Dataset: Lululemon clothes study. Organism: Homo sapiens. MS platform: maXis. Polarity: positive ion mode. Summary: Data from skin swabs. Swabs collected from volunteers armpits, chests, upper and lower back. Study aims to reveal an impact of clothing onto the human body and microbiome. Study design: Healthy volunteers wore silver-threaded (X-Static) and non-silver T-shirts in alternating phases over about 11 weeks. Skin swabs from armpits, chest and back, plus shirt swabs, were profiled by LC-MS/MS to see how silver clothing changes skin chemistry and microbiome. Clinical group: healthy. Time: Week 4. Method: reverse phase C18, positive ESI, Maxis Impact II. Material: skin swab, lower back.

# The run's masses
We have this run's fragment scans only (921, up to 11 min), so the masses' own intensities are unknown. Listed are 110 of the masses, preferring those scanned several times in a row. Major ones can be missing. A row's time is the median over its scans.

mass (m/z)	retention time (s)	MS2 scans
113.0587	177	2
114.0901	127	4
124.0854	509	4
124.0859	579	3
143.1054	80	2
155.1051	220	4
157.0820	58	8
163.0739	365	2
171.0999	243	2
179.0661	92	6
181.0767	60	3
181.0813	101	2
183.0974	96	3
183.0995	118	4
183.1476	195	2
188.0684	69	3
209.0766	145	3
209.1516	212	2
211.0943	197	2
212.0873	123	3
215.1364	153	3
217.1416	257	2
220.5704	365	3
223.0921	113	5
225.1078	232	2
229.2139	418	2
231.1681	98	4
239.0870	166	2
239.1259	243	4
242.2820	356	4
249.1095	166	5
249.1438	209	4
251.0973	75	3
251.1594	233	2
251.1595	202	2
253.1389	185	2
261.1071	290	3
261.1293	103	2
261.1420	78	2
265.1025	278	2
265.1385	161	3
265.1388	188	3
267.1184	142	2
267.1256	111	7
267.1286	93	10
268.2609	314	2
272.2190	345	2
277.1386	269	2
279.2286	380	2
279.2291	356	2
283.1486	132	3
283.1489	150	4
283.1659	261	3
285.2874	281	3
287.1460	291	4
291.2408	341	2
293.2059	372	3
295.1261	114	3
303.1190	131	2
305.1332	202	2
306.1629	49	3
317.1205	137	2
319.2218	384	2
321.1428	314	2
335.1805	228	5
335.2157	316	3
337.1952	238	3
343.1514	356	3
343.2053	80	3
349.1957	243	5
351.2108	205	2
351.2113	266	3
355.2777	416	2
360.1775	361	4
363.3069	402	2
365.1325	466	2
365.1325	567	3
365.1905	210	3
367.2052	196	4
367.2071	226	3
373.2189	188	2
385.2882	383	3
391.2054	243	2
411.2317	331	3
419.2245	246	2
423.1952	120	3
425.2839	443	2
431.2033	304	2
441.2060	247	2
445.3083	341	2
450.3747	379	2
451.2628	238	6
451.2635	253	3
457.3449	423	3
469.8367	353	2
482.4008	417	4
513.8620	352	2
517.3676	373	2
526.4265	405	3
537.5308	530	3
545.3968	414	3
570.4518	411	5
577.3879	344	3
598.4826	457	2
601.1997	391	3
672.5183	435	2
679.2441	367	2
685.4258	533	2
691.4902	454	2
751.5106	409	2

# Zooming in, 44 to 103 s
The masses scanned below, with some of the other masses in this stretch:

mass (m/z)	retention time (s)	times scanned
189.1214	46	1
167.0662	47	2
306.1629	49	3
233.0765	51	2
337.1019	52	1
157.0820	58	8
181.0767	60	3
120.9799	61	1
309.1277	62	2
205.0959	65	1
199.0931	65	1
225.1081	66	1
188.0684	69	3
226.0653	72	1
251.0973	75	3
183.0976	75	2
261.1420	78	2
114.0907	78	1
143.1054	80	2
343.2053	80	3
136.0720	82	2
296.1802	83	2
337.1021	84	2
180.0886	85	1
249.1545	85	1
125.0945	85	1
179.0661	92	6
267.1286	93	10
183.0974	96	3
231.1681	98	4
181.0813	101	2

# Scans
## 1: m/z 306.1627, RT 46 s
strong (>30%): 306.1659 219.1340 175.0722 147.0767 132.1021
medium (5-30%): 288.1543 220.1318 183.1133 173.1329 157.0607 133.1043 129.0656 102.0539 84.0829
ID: Ion formula probably C12H24N3O6+. A better scan would help confirm this.
Ranked candidates for C12H23N3O6 [M+H]+:
- 11% Leu-Ser-Ser, CC(C)CC(N)C(=O)NC(CO)C(=O)NC(CO)C(=O)O
- 9% Ser-Ser-Ile, CCC(C)C(NC(=O)C(CO)NC(=O)C(N)CO)C(=O)O
- 9% Ser-Ser-Leu, CC(C)CC(NC(=O)C(CO)NC(=O)C(N)CO)C(=O)O
- 71% other
Peaks:
- 102.0539 C4H8NO2+
- 129.0656 C5H9N2O2+
- 132.1021 C6H14NO2+
- 147.0767 C5H11N2O3+
- 157.0607 C6H9N2O3+
- 175.0722 C6H11N2O4+
- 183.1133 C9H15N2O2+
- 219.1340 C9H19N2O4+
- 288.1543 C12H22N3O5+
- 306.1659 C12H24N3O6+ (precursor)

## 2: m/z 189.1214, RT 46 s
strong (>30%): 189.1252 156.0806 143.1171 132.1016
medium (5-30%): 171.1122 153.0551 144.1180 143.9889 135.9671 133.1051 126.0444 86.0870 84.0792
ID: The ion is C8H17N2O3+. A better scan would help confirm this.

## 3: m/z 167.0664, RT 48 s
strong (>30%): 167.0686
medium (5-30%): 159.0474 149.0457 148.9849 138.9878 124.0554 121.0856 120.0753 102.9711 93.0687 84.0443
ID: Ion formula probably C7H12NaO3+. This ion alone may not settle the call.

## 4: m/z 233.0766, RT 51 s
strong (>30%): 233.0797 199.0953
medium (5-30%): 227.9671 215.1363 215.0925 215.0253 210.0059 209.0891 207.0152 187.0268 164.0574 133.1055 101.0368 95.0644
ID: Ion formula probably C11H14NaO4+. This ion alone may not settle the call. Some main peaks are unassigned, so the spectrum may be mixed.

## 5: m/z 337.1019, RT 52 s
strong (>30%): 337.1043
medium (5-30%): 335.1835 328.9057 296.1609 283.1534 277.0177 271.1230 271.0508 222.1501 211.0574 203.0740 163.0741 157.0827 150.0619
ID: Ion formula probably C18H18NaO5+. This ion alone may not settle the call.

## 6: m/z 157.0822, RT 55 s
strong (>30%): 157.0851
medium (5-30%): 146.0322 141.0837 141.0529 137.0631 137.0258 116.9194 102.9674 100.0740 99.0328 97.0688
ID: Ion formula probably C6H14NaO3+. A better scan would help confirm this.

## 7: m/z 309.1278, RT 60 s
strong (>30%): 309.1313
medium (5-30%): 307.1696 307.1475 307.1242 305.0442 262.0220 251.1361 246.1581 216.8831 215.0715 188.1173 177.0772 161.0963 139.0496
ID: Ion formula probably C14H22NaO6+. This ion alone may not settle the call.

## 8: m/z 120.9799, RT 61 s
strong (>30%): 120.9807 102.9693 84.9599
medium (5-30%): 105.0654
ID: Reads as inorganic or metal-containing ion. A better scan would help confirm this.

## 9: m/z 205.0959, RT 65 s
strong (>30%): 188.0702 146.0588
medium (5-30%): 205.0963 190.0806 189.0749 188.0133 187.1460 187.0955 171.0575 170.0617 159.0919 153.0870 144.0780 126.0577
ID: Ion C11H13N2O2+, likely [M+H]+ of C11H12N2O2; structure open. A better scan would help confirm this.
Ranked candidates for C11H12N2O2 [M+H]+:
- 39% 2-(1H-indol-3-ylmethylamino)acetic acid, O=C(O)CNCc1c[nH]c2ccccc12
- 13% Tryptophan, NC(Cc1c[nH]c2ccccc12)C(=O)O
- 48% other
Peaks:
- 146.0588 C9H8NO+
- 159.0919 C10H11N2+
- 170.0617 C11H8NO+
- 188.0702 C11H10NO2+
- 205.0963 C11H13N2O2+ (precursor)

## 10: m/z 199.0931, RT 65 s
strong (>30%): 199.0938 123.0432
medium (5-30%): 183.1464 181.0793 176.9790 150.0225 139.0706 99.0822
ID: The ion is C8H16NaO4+. This ion alone may not settle the call.

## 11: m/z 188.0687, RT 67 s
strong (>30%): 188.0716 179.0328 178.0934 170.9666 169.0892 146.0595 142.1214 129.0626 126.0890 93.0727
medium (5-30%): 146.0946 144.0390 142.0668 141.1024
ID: Comes out with scan 9, and the two masses fit one molecule, C11H12N2O2, as [M+H]+ there and [M+H-NH3]+ here. That would make the ion C11H10NO2+.

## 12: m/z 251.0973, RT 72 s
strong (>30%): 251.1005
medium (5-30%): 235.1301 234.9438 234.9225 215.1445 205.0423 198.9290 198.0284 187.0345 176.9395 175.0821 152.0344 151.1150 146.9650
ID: Ion formula probably C10H16N2NaO4+. This ion alone may not settle the call.

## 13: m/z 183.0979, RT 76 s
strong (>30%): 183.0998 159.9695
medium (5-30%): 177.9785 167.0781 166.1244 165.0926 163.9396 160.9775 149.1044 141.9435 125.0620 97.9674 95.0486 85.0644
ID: Reads as inorganic or metal-containing ion. A better scan would help confirm this.

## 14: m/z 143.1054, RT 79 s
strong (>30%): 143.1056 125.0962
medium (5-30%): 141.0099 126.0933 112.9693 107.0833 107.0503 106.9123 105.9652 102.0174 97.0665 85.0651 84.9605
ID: Ion C8H15O2+, likely [M+H]+ of C8H14O2; structure open.

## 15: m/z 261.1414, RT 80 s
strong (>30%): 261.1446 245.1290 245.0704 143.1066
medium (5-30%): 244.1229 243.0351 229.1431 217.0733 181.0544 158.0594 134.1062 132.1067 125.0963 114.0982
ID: The ion is C11H21N2O5+. A better scan would help confirm this.

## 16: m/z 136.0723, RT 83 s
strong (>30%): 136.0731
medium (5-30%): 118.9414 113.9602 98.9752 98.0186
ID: Ion formula probably C6H11NNaO+. A better scan would help confirm this.

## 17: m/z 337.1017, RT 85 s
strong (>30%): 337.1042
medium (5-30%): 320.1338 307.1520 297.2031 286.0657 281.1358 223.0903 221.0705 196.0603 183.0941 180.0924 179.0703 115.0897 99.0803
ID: Ion formula probably C18H18NaO5+. This ion alone may not settle the call.

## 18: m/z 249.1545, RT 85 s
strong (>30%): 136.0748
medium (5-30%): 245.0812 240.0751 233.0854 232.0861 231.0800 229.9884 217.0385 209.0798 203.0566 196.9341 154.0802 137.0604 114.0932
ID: The ion is C12H22N2NaO2+. A better scan would help confirm this. Some main peaks are unassigned, so the spectrum may be mixed.

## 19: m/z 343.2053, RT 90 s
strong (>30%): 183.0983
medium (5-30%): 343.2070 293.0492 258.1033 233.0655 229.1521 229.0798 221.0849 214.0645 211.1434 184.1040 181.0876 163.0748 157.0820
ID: The ion is C16H32NaO6+. A better scan would help confirm this.
Peaks:
- 157.0820 C6H14NaO3+
- 181.0876 C10H13O3+
- 183.0983 C8H16NaO3+
- 343.2070 C16H32NaO6+ (precursor)

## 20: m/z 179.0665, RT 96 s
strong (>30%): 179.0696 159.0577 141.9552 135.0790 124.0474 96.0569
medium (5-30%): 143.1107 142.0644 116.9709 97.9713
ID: Ion formula probably C8H12NaO3+. This ion alone may not settle the call.

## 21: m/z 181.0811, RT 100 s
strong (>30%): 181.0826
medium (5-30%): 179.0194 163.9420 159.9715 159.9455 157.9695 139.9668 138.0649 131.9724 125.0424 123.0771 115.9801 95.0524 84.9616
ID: Ion formula probably C8H14NaO3+. This ion alone may not settle the call.

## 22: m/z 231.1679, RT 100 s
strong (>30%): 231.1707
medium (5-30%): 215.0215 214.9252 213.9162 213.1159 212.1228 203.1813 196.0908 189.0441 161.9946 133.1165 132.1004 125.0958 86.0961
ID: Ion formula probably C11H23N2O3+. A better scan would help confirm this.

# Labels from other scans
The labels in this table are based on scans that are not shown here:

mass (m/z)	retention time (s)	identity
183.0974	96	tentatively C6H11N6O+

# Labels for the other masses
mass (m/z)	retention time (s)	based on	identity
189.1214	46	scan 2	probably C8H17N2O3+
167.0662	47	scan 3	tentatively C7H12NaO3+
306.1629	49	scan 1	tentatively C12H24N3O6+
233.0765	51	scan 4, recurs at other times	tentatively C11H14NaO4+ (the spectrum may be mixed) (perhaps background, or a peak's tail)
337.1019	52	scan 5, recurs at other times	tentatively C18H18NaO5+ (perhaps background, or a peak's tail)
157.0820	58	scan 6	tentatively C6H14NaO3+
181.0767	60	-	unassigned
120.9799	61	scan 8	probably an inorganic or metal-containing ion
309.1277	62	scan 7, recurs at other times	tentatively C14H22NaO6+ (perhaps background, or a peak's tail)
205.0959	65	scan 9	probably C11H12N2O2 [M+H]+
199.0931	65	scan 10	probably C8H16NaO4+
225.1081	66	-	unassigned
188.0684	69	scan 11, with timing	probably [M+H-NH3]+ of the molecule that gives 205.0959 (C11H12N2O2)
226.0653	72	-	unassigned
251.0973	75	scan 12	tentatively C10H16N2NaO4+
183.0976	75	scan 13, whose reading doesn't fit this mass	unassigned
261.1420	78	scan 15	probably C11H21N2O5+
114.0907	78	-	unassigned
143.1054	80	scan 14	probably C8H14O2 [M+H]+
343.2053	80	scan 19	probably C16H32NaO6+
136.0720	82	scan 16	tentatively C6H11NNaO+
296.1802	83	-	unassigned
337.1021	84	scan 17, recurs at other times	tentatively C18H18NaO5+ (perhaps background, or a peak's tail)
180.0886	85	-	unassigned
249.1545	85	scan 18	probably C12H22N2NaO2+ (the spectrum may be mixed)
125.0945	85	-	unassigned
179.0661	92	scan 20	tentatively C8H12NaO3+
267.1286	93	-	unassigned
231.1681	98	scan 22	tentatively C11H23N2O3+
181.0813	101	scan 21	tentatively C8H14NaO3+

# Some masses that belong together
- At 65 s, 2 masses probably come from one molecule, C11H12N2O2: 205.0959 [M+H]+ and 188.0684 [M+H-NH3]+.